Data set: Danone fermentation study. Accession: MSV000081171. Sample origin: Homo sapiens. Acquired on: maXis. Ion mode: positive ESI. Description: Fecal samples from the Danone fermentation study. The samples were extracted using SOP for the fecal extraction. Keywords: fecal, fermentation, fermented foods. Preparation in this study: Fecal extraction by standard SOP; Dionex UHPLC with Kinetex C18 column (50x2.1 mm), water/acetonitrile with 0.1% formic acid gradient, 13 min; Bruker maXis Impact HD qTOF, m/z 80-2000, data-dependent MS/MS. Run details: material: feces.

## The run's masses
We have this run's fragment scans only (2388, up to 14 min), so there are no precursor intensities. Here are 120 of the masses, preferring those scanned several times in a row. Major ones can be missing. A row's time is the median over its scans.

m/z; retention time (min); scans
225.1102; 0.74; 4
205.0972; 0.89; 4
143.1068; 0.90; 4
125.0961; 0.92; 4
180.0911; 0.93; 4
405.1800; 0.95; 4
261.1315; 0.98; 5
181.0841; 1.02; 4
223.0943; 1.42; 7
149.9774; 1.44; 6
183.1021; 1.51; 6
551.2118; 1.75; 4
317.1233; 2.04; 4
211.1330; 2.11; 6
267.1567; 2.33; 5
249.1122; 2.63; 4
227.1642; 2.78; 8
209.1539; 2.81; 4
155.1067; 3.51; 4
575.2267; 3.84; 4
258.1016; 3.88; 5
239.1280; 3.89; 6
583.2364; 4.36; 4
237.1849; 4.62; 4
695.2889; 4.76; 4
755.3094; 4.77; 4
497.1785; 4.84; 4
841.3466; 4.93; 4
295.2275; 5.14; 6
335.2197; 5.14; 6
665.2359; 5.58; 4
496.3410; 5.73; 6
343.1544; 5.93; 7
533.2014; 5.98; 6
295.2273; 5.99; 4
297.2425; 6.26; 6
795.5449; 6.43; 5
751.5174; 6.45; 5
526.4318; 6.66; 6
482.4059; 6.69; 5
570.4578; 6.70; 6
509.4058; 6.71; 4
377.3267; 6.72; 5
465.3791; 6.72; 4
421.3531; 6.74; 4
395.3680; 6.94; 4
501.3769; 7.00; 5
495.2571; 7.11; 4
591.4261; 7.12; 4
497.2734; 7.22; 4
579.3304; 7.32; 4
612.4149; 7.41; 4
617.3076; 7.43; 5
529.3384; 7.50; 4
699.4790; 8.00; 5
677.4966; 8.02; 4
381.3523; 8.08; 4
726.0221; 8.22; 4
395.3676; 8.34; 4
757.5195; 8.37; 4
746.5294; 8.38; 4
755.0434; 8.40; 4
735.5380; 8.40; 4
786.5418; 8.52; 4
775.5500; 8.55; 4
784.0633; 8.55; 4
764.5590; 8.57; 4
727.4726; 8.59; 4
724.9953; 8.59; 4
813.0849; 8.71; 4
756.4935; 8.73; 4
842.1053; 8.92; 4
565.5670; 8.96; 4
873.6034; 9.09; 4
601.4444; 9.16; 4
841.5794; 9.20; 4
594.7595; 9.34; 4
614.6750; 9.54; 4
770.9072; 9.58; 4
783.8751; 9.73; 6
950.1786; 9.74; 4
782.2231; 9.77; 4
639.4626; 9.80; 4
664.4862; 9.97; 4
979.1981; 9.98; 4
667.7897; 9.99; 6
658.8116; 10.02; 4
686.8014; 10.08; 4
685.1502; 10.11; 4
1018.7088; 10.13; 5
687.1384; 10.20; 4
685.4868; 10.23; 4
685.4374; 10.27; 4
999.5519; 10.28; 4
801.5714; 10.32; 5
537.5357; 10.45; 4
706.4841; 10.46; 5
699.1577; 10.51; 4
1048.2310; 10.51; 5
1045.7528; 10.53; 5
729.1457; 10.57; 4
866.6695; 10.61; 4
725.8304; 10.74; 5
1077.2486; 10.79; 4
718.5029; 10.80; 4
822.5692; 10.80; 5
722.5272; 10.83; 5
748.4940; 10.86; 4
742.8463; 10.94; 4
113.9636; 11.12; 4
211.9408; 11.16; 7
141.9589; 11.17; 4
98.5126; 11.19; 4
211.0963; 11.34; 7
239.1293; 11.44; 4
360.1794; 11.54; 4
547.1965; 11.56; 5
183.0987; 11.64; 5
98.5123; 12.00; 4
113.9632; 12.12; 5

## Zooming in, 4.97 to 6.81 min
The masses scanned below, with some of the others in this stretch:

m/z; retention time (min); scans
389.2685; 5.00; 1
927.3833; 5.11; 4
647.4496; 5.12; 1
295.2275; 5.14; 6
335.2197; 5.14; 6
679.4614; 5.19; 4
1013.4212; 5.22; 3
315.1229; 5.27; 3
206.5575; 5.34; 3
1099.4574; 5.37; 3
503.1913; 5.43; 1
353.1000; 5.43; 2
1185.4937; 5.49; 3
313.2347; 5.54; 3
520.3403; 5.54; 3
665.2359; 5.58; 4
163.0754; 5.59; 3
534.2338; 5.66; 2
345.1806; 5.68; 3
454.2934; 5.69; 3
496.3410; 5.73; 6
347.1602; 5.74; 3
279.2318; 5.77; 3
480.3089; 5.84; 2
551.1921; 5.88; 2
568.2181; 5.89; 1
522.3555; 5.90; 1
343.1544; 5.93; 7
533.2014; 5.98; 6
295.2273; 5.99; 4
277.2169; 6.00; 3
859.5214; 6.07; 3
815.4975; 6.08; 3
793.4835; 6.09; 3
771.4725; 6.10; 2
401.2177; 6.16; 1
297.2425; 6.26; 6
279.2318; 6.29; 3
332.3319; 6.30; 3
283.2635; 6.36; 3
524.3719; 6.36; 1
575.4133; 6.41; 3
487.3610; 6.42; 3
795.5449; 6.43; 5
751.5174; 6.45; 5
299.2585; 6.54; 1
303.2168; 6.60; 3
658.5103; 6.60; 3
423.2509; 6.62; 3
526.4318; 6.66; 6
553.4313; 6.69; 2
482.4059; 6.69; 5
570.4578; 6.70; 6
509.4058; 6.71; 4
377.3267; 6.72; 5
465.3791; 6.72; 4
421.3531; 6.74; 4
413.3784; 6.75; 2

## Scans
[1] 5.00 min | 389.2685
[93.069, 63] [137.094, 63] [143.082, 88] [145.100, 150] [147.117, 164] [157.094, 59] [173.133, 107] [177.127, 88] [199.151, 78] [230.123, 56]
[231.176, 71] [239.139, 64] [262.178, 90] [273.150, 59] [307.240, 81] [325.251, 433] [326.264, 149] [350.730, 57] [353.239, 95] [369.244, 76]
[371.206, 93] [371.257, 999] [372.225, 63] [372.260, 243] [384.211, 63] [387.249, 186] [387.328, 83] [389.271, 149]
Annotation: The ion is C24H37O4+.
Chance of each structure for C24H36O4 [M+H]+:
- 0.11 3,12-Diketocholanic acid, CC(CCC(=O)O)C1CCC2C3CCC4CC(=O)CCC4(C)C3CC(=O)C12C
- 0.04 3alpha-Hydroxy-12-oxo-5beta-chol-8-en-24-oic Acid, CC(CCC(=O)O)C1CCC2C3=C(CC(=O)C21C)C1(C)CCC(O)CC1CC3
- 0.03 7,12-Dioxo-5beta-cholan-24-oic acid, CC(CCC(=O)O)C1CCC2C3C(=O)CC4CCCCC4(C)C3CC(=O)C12C
- 0.82 something else
Annotated peaks:
- m/z 389.271 C24H37O4+ precursor
- m/z 371.257 C24H35O3+ (H2O lost)
- m/z 273.150 C17H21O3+ (C7H16O lost)
- m/z 177.127 C12H17O+
- m/z 173.133 C13H17+
- m/z 147.117 C11H15+
- m/z 145.100 C11H13+
- m/z 93.069 C7H9+

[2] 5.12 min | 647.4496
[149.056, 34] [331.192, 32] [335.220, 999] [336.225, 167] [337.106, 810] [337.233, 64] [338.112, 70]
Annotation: The ion is C36H64NaO8+.
Annotated peaks:
- m/z 335.220 C18H32NaO4+

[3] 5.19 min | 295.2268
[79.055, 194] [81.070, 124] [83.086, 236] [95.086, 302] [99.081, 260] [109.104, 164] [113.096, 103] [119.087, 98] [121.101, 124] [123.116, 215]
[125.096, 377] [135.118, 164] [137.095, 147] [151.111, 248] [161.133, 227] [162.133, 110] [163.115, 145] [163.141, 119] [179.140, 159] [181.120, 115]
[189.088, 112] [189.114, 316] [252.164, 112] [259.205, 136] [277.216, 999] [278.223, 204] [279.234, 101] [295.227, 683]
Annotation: The ion is C18H31O3+.
Annotated peaks:
- m/z 295.227 C18H31O3+ precursor
- m/z 278.223 C18H30O2+•
- m/z 277.216 C18H29O2+ (H2O lost)
- m/z 259.205 C18H27O+ (2 H2O lost)
- m/z 161.133 C12H17+ (C6H14O3 lost)
- m/z 151.111 C10H15O+ (C8H16O2 lost)
- m/z 135.118 C10H15+ (C8H16O3 lost)
- m/z 125.096 C8H13O+ (C10H18O2 lost)
- m/z 123.116 C9H15+ (C9H16O3 lost)
- m/z 121.101 C9H13+ (C9H18O3 lost)
- m/z 119.087 C9H11+ (C9H20O3 lost)
- m/z 113.096 C7H13O+ (C11H18O2 lost)
- m/z 99.081 C6H11O+ (C12H20O2 lost)
- m/z 95.086 C7H11+
- m/z 83.086 C6H11+
- m/z 81.070 C6H9+
- m/z 79.055 C6H7+

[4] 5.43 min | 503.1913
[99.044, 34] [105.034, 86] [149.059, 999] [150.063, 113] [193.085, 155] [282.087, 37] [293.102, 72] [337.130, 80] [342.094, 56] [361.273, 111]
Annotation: Ion C26H31O10+, likely [M+H]+ of C26H30O10; structure open.
Chance of each structure for C26H30O10 [M+H]+:
- 0.22 O=C(CCC(=O)OCCOCCOC(=O)c1ccccc1)OCCOCCOC(=O)c1ccccc1 (in silico)
- 0.78 something else
Annotated peaks:
- m/z 293.102 C15H17O6+
- m/z 193.085 C11H13O3+
- m/z 149.059 C9H9O2+
- m/z 105.034 C7H5O+

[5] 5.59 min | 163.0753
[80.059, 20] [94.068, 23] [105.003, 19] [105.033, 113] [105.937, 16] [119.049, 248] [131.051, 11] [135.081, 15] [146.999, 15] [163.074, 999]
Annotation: Ion C10H11O2+, likely [M+H]+ of C10H10O2; structure open.
Chance of each structure for C10H10O2 [M+H]+:
- 0.07 spiro[1,3-dioxolane-2,2'-1H-pentalene], C1=CC2=CC3(CC2=C1)OCCO3
- 0.07 CC1OC1C=CC#CC=CC=O (in silico)
- 0.03 COc1cc2c(cc1O)CC=C2 (in silico)
- 0.83 something else
Annotated peaks:
- m/z 163.074 C10H11O2+ precursor
- m/z 135.081 C9H11O+ (CO lost)
- m/z 119.049 C8H7O+ (C2H4O lost)
- m/z 105.033 C7H5O+ (C3H6O lost)

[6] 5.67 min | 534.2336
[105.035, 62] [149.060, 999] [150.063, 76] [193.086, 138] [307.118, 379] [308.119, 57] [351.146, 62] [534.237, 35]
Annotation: Ion C27H36NO10+, likely [M+NH4]+ of C27H32O10; structure open. Class: Benzene and substituted derivatives.
Chance of each structure for C27H32O10 [M+NH4]+:
- 0.20 O=C(CCCC(=O)OCCOCCOC(=O)c1ccccc1)OCCOCCOC(=O)c1ccccc1 (in silico)
- 0.80 something else
Annotated peaks:
- m/z 534.237 C27H36NO10+ precursor
- m/z 307.118 C16H19O6+
- m/z 193.086 C11H13O3+
- m/z 149.060 C9H9O2+
- m/z 105.035 C7H5O+

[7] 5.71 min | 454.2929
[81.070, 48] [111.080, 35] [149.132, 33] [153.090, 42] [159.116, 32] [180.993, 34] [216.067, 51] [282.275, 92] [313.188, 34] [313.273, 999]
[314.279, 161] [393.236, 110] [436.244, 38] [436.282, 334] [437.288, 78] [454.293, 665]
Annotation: Level 3: LPE 16:0 | C21H44NO7P | [M+H]+. Branching and the place of the chain on the backbone are not determined.
Annotated peaks:
- m/z 454.293 C21H45NO7P+ precursor
- m/z 436.282 C21H43NO6P+ (H2O lost)
- m/z 313.273 C19H37O3+ (C2H8NO4P lost)
- m/z 81.070 C6H9+

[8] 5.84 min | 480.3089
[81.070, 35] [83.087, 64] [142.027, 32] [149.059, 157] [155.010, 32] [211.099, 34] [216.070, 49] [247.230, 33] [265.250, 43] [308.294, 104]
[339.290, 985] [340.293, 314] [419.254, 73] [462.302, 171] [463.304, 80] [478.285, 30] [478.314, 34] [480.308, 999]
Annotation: [M+H]+ of LPE 18:1, C23H46NO7P (rule-based lipid annotation). Double-bond position and branching are not determined.
Annotated peaks:
- m/z 480.308 C23H47NO7P+ precursor
- m/z 419.254 C21H40O6P+ (C2H7NO lost)
- m/z 339.290 C21H39O3+ (C2H8NO4P lost)
- m/z 308.294 C20H38NO+ (C3H9O6P lost)
- m/z 149.059 C9H9O2+

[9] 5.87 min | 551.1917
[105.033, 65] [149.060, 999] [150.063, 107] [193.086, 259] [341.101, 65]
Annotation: Ion C30H31O10+, likely [M+H]+ of C30H30O10; structure open. Class: Benzene and substituted derivatives.
Chance of each structure for C30H30O10 [M+H]+:
- 0.22 O=C(OCCOCCOC(=O)c1ccccc1C(=O)OCCOCCOC(=O)c1ccccc1)c1ccccc1 (in silico)
- 0.78 something else
Annotated peaks:
- m/z 341.101 C19H17O6+
- m/z 193.086 C11H13O3+
- m/z 149.060 C9H9O2+
- m/z 105.033 C7H5O+

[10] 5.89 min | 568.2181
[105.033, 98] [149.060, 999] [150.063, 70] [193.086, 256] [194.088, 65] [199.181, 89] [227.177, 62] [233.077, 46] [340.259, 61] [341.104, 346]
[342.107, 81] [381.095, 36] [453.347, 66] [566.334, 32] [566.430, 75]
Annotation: Appears at about the same time as scan 9, and together they fit one molecule, C30H30O10, as [M+H]+ there and [M+NH4]+ here. The ion is then C30H34NO10+.
Chance of each structure for C30H30O10 [M+NH4]+:
- 0.15 O=C(OCCOCCOC(=O)c1ccccc1C(=O)OCCOCCOC(=O)c1ccccc1)c1ccccc1 (in silico)
- 0.06 O=C(OCCOCCOC(=O)c1ccc(C(=O)OCCOCCOC(=O)c2ccccc2)cc1)c1ccccc1 (in silico)
- 0.79 something else
Annotated peaks:
- m/z 341.104 C19H17O6+
- m/z 193.086 C11H13O3+
- m/z 149.060 C9H9O2+
- m/z 105.033 C7H5O+

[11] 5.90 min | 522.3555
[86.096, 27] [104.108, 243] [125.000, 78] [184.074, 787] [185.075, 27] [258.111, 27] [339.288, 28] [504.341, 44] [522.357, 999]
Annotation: Lipid: LPC 18:1 (C26H52NO7P, [M+H]+). The chain is known only by its carbons and double bonds.
Annotated peaks:
- m/z 522.357 C26H53NO7P+ precursor
- m/z 184.074 C5H15NO4P+
- m/z 125.000 C2H6O4P+
- m/z 104.108 C5H14NO+

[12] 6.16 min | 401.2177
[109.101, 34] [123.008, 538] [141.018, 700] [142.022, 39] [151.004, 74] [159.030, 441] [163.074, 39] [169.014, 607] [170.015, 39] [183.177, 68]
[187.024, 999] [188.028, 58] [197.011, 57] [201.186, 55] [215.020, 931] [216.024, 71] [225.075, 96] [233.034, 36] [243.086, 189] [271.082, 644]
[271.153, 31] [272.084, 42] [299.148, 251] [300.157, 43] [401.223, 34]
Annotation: Ion C20H33O8+, likely [M+H]+ of C20H32O8; structure open. Class: Carboxylic acids and derivatives.
Annotated peaks:
- m/z 299.148 C15H23O6+ (C5H10O2 lost)
- m/z 271.082 C12H15O7+ (C8H18O lost)
- m/z 243.086 C11H15O6+ (C9H18O2 lost)
- m/z 225.075 C11H13O5+ (C9H20O3 lost)
- m/z 215.020 C8H7O7+ (C12H26O lost)
- m/z 187.024 C7H7O6+
- m/z 169.014 C7H5O5+
- m/z 159.030 C6H7O5+
- m/z 141.018 C6H5O4+

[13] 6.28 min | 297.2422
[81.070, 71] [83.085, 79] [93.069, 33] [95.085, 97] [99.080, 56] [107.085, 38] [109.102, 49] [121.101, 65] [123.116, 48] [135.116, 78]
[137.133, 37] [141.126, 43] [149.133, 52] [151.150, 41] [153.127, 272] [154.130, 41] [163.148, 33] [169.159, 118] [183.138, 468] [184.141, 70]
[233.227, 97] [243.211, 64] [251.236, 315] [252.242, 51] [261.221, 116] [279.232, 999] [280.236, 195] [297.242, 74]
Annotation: The ion is C18H33O3+.
Annotated peaks:
- m/z 297.242 C18H33O3+ precursor
- m/z 279.232 C18H31O2+ (H2O lost)
- m/z 261.221 C18H29O+ (2 H2O lost)
- m/z 251.236 C17H31O+ (CH2O2 lost)
- m/z 243.211 C18H27+ (3 H2O lost)
- m/z 233.227 C17H29+ (CH2O2 + H2O lost)
- m/z 183.138 C11H19O2+ (C7H14O lost)
- m/z 169.159 C11H21O+ (C7H12O2 lost)
- m/z 153.127 C10H17O+ (C8H16O2 lost)
- m/z 149.133 C11H17+ (C7H16O3 lost)
- m/z 135.116 C10H15+ (C8H18O3 lost)
- m/z 123.116 C9H15+ (C9H18O3 lost)
- m/z 121.101 C9H13+ (C9H20O3 lost)
- m/z 99.080 C6H11O+ (C12H22O2 lost)
- m/z 95.085 C7H11+
- m/z 83.085 C6H11+
- m/z 81.070 C6H9+

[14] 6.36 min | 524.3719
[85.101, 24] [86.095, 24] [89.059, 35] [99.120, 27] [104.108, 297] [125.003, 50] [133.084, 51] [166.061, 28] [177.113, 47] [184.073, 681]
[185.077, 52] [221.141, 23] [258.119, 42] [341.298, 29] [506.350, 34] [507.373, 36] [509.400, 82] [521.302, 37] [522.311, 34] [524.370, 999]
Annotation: Level 3: LPC 18:0 | C26H54NO7P | [M+H]+. The spectrum gives chain length, not branching or attachment site.
Annotated peaks:
- m/z 524.370 C26H55NO7P+ precursor
- m/z 184.073 C5H15NO4P+

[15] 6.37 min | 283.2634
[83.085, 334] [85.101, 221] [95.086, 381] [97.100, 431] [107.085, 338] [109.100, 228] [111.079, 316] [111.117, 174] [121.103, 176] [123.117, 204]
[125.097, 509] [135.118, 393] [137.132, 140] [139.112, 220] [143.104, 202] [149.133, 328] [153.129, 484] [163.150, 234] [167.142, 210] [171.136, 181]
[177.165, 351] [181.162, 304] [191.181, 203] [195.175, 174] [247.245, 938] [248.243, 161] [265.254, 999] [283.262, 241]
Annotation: The ion is C18H35O2+.
Annotated peaks:
- m/z 283.262 C18H35O2+ precursor
- m/z 265.254 C18H33O+ (H2O lost)
- m/z 195.175 C13H23O+ (C5H12O lost)
- m/z 167.142 C11H19O+ (C7H16O lost)
- m/z 149.133 C11H17+
- m/z 139.112 C9H15O+ (C9H20O lost)
- m/z 137.132 C10H17+ (C8H18O2 lost)
- m/z 125.097 C8H13O+ (C10H22O lost)
- m/z 123.117 C9H15+ (C9H20O2 lost)
- m/z 111.117 C8H15+ (C10H20O2 lost)
- m/z 107.085 C8H11+
- m/z 97.100 C7H13+ (C11H22O2 lost)
- m/z 95.086 C7H11+ (C11H24O2 lost)
- m/z 85.101 C6H13+ (C12H22O2 lost)
- m/z 83.085 C6H11+

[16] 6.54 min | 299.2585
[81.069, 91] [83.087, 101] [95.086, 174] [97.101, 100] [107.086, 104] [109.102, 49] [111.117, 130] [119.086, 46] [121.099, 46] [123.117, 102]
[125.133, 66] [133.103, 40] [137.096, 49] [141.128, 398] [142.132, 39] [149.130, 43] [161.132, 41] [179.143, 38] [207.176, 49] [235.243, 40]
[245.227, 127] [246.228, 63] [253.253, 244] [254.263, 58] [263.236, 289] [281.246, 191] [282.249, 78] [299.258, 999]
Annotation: The ion is C18H35O3+.
Annotated peaks:
- m/z 299.258 C18H35O3+ precursor
- m/z 281.246 C18H33O2+ (H2O lost)
- m/z 263.236 C18H31O+ (2 H2O lost)
- m/z 253.253 C17H33O+ (CH2O2 lost)
- m/z 245.227 C18H29+ (3 H2O lost)
- m/z 235.243 C17H31+ (CH2O2 + H2O lost)
- m/z 161.132 C12H17+
- m/z 141.128 C9H17O+ (C9H18O2 lost)
- m/z 137.096 C9H13O+
- m/z 125.133 C9H17+ (C9H18O3 lost)
- m/z 123.117 C9H15+ (C9H20O3 lost)
- m/z 119.086 C9H11+
- m/z 111.117 C8H15+ (C10H20O3 lost)
- m/z 109.102 C8H13+ (C10H22O3 lost)
- m/z 107.086 C8H11+
- m/z 97.101 C7H13+
- m/z 95.086 C7H11+
- m/z 81.069 C6H9+

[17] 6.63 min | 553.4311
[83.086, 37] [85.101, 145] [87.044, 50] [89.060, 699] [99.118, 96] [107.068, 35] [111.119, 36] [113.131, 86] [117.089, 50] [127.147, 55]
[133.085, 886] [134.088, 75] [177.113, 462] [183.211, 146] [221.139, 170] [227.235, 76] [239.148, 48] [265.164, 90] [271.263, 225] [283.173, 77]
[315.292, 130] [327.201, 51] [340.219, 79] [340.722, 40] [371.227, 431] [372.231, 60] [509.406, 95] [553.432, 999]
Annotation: Ion C29H61O9+, likely [M+H]+ of C29H60O9; structure open. Class: Organooxygen compounds.
Chance of each structure for C29H60O9 [M+H]+:
- 0.36 CCCCCCCCCCCCCOCCOCCOCCOCCOCCOCCOCCOCCO
- 0.05 CC(C)CCCCCCCCCCOCCOCCOCCOCCOCCOCCOCCOCCO
- 0.59 something else
Annotated peaks:
- m/z 553.432 C29H61O9+ precursor
- m/z 509.406 C27H57O8+ (C2H4O lost)
- m/z 371.227 C16H35O9+ (C13H26 lost)
- m/z 327.201 C14H31O8+
- m/z 271.263 C17H35O2+
- m/z 265.164 C12H25O6+
- m/z 239.148 C10H23O6+
- m/z 221.139 C10H21O5+
- m/z 183.211 C13H27+
- m/z 177.113 C8H17O4+
- m/z 133.085 C6H13O3+
- m/z 99.118 C7H15+
- m/z 89.060 C4H9O2+
- m/z 87.044 C4H7O2+
- m/z 85.101 C6H13+
- m/z 83.086 C6H11+

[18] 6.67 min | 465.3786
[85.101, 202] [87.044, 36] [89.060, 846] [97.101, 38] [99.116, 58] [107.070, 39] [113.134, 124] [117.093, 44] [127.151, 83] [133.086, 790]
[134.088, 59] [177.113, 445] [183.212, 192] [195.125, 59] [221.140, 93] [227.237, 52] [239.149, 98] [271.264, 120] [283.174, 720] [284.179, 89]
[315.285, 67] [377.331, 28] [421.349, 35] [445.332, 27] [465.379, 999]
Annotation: Ion C25H53O7+, likely [M+H]+ of C25H52O7; structure open.
Chance of each structure for C25H52O7 [M+H]+:
- 0.34 CCCCCCCCCCCCCOCCOCCOCCOCCOCCOCCO
- 0.13 CC(C)CCCCCCCCCCOCCOCCOCCOCCOCCOCCO
- 0.53 something else
Annotated peaks:
- m/z 465.379 C25H53O7+ precursor
- m/z 283.174 C12H27O7+ (C13H26 lost)
- m/z 271.264 C17H35O2+ (C8H18O5 lost)
- m/z 239.149 C10H23O6+
- m/z 227.237 C15H31O+
- m/z 183.212 C13H27+
- m/z 107.070 C4H11O3+
- m/z 99.116 C7H15+
- m/z 97.101 C7H13+
- m/z 87.044 C4H7O2+
- m/z 85.101 C6H13+

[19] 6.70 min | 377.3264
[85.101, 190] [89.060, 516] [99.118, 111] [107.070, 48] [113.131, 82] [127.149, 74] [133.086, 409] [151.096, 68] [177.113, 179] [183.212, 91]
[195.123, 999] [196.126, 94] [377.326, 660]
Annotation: Ion C21H45O5+, likely [M+H]+ of C21H44O5; structure open. Class: Organooxygen compounds.
Chance of each structure for C21H44O5 [M+H]+:
- 0.43 2-[2-[2-(2-tridecoxyethoxy)ethoxy]ethoxy]ethanol, CCCCCCCCCCCCCOCCOCCOCCOCCO
- 0.05 2-[2-[2-[2-(11-methyldodecoxy)ethoxy]ethoxy]ethoxy]ethanol, CC(C)CCCCCCCCCCOCCOCCOCCOCCO
- 0.52 something else
Annotated peaks:
- m/z 377.326 C21H45O5+ precursor
- m/z 195.123 C8H19O5+ (C13H26 lost)
- m/z 151.096 C6H15O4+
- m/z 127.149 C9H19+
- m/z 107.070 C4H11O3+
- m/z 85.101 C6H13+

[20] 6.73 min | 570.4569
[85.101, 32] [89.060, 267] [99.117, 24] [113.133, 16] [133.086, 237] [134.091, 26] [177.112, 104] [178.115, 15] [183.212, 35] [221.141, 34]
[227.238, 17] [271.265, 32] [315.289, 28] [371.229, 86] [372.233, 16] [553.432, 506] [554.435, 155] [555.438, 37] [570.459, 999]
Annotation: Comes out with scan 17, and the two masses fit one molecule, C29H60O9, as [M+H]+ there and [M+NH4]+ here. That would make the ion C29H64NO9+.
Chance of each structure for C29H60O9 [M+NH4]+:
- 0.33 CCCCCCCCCCCCCOCCOCCOCCOCCOCCOCCOCCOCCO
- 0.07 CC(C)CCCCCCCCCCOCCOCCOCCOCCOCCOCCOCCOCCO
- 0.60 something else
Annotated peaks:
- m/z 570.459 C29H64NO9+ precursor
- m/z 553.432 C29H61O9+ (NH3 lost)
- m/z 371.229 C16H35O9+ (C13H29N lost)
- m/z 177.112 C8H17O4+
- m/z 133.086 C6H13O3+
- m/z 99.117 C7H15+
- m/z 89.060 C4H9O2+
- m/z 85.101 C6H13+

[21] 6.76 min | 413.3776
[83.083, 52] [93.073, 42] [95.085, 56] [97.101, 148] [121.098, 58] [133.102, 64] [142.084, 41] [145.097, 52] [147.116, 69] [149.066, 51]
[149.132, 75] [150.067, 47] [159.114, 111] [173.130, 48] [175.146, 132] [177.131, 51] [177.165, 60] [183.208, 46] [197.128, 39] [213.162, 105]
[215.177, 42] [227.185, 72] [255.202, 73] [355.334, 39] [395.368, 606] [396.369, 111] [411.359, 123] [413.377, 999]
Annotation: The ion is C29H49O+. Class: Steroids and steroid derivatives.
Chance of each structure for C29H48O [M+H]+:
- 0.07 24-Methylenelophenol, C=C(CCC(C)C1CCC2C3=CCC4C(C)C(O)CCC4(C)C3CCC21C)C(C)C
- 0.05 CCC(CCC(C)C1CCC2C3=CCC4CCCC(O)C4(C)C3CCC21C)=C(C)C
- 0.04 CC(C)C(CCO)CCC(C)C1CCC2C3=CC=C4CCCCC4(C)C3CCC21C
- 0.04 C=C(C)C(CC)CCC(C)C1CCC2C3=CCC4CCCC(O)C4(C)C3CCC21C
- 0.80 something else
Annotated peaks:
- m/z 413.377 C29H49O+ precursor
- m/z 395.368 C29H47+ (H2O lost)
- m/z 177.165 C13H21+
- m/z 149.132 C11H17+
- m/z 133.102 C10H13+
- m/z 97.101 C7H13+
- m/z 95.085 C7H11+

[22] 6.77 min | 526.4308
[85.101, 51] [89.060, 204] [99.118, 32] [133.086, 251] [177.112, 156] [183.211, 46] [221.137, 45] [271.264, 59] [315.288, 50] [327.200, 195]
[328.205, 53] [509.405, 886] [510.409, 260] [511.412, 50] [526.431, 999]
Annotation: Ion C27H60NO8+, likely [M+NH4]+ of C27H56O8; structure open. Class: Organooxygen compounds.
Chance of each structure for C27H56O8 [M+NH4]+:
- 0.23 CCCCCCCCCCCCCOCCOCCOCCOCCOCCOCCOCCO
- 0.16 CC(C)CCCCCCCCCCOCCOCCOCCOCCOCCOCCOCCO
- 0.61 something else
Annotated peaks:
- m/z 526.431 C27H60NO8+ precursor
- m/z 509.405 C27H57O8+ (NH3 lost)
- m/z 327.200 C14H31O8+ (C13H29N lost)
- m/z 271.264 C17H35O2+
- m/z 183.211 C13H27+
- m/z 85.101 C6H13+

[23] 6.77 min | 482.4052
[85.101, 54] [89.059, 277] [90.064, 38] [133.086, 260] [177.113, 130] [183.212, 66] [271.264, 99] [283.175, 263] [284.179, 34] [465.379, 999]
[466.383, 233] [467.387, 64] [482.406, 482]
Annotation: Elutes with scan 18, and the two masses fit one molecule, C25H52O7, as [M+H]+ there and [M+NH4]+ here. That would make the ion C25H56NO7+.
Chance of each structure for C25H52O7 [M+NH4]+:
- 0.33 CCCCCCCCCCCCCOCCOCCOCCOCCOCCOCCO
- 0.15 CC(C)CCCCCCCCCCOCCOCCOCCOCCOCCOCCO
- 0.52 something else
Annotated peaks:
- m/z 482.406 C25H56NO7+ precursor
- m/z 465.379 C25H53O7+ (NH3 lost)
- m/z 283.175 C12H27O7+ (C13H29N lost)
- m/z 183.212 C13H27+
- m/z 85.101 C6H13+

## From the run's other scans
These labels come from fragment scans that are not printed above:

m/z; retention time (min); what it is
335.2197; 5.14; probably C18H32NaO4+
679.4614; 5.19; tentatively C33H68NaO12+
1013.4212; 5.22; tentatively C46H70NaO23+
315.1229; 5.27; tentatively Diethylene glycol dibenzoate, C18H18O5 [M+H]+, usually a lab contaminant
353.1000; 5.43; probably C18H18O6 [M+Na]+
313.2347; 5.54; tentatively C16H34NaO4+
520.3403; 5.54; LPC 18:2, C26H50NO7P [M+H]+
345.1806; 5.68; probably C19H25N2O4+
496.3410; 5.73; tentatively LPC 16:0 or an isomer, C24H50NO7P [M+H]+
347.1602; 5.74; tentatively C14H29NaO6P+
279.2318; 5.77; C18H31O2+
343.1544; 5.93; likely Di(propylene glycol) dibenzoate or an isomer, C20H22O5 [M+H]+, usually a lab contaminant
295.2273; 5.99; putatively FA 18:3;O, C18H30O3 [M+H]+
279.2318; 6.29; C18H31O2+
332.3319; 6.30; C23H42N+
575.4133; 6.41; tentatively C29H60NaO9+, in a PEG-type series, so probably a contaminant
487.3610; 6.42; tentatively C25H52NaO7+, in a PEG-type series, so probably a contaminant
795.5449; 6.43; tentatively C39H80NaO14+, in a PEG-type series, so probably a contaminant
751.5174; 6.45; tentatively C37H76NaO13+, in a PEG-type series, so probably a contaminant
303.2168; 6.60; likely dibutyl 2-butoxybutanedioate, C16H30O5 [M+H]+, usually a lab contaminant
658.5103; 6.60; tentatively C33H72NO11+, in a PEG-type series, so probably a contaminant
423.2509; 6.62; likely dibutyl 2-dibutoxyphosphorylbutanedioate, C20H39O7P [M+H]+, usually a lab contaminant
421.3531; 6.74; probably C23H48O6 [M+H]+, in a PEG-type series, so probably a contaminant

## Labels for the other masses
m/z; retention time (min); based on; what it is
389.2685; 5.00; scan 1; C24H37O4+
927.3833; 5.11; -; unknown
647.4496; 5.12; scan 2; C36H64NaO8+
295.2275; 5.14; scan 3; C18H31O3+
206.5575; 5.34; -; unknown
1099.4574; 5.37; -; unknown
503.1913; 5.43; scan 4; probably C26H30O10 [M+H]+
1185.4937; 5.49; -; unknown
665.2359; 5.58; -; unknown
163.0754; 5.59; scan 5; probably C10H10O2 [M+H]+
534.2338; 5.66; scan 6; probably C27H32O10 [M+NH4]+
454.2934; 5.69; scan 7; LPE 16:0, C21H44NO7P [M+H]+
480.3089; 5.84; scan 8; LPE 18:1, C23H46NO7P [M+H]+
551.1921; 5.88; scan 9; probably C30H30O10 [M+H]+
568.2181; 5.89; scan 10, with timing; probably [M+NH4]+ of the molecule that gives 551.1921 (C30H30O10)
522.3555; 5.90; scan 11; LPC 18:1, C26H52NO7P [M+H]+
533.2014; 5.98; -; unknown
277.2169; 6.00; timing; probably [M+H-H2O]+ of the molecule that gives 295.2273 (putatively FA 18:3;O)
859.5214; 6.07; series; probably an ethoxylated polymer, one of a series with steps of C2H4O
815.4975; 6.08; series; probably an ethoxylated polymer, one of a series with steps of C2H4O
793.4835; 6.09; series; probably an ethoxylated polymer, one of a series with steps of C2H4O
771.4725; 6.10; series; probably an ethoxylated polymer, one of a series with steps of C2H4O
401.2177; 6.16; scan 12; probably C20H32O8 [M+H]+
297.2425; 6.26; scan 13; C18H33O3+
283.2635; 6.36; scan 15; C18H35O2+
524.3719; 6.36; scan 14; LPC 18:0, C26H54NO7P [M+H]+
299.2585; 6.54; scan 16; C18H35O3+
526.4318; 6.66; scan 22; probably C27H56O8 [M+NH4]+, in a PEG-type series, so probably a contaminant
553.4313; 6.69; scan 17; probably C29H60O9 [M+H]+, in a PEG-type series, so probably a contaminant
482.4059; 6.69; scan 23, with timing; probably [M+NH4]+ of the molecule that gives 465.3791 (C25H52O7), in a PEG-type series, so probably a contaminant
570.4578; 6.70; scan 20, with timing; probably [M+NH4]+ of the molecule that gives 553.4313 (C29H60O9), in a PEG-type series, so probably a contaminant
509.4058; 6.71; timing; probably [M+H]+ of the molecule that gives 526.4318 (C27H56O8), in a PEG-type series, so probably a contaminant
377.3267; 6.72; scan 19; probably C21H44O5 [M+H]+, in a PEG-type series, so probably a contaminant
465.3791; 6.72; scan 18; probably C25H52O7 [M+H]+, in a PEG-type series, so probably a contaminant
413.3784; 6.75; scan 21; C29H49O+

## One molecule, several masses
- At 5.88 min, 2 masses probably come from one molecule, C30H30O10: 551.1921 [M+H]+ and 568.2181 [M+NH4]+.
- At 5.99 min, 2 masses probably come from one molecule, putatively FA 18:3;O (C18H30O3): 295.2273 [M+H]+ and 277.2169 [M+H-H2O]+.
- At 6.66 min, 2 masses probably come from one molecule, C27H56O8, in a PEG-type series, so probably a contaminant: 526.4318 [M+NH4]+ and 509.4058 [M+H]+.
- At 6.69 min, 2 masses probably come from one molecule, C29H60O9, in a PEG-type series, so probably a contaminant: 553.4313 [M+H]+ and 570.4578 [M+NH4]+.
- At 6.72 min, 2 masses probably come from one molecule, C25H52O7, in a PEG-type series, so probably a contaminant: 465.3791 [M+H]+ and 482.4059 [M+NH4]+.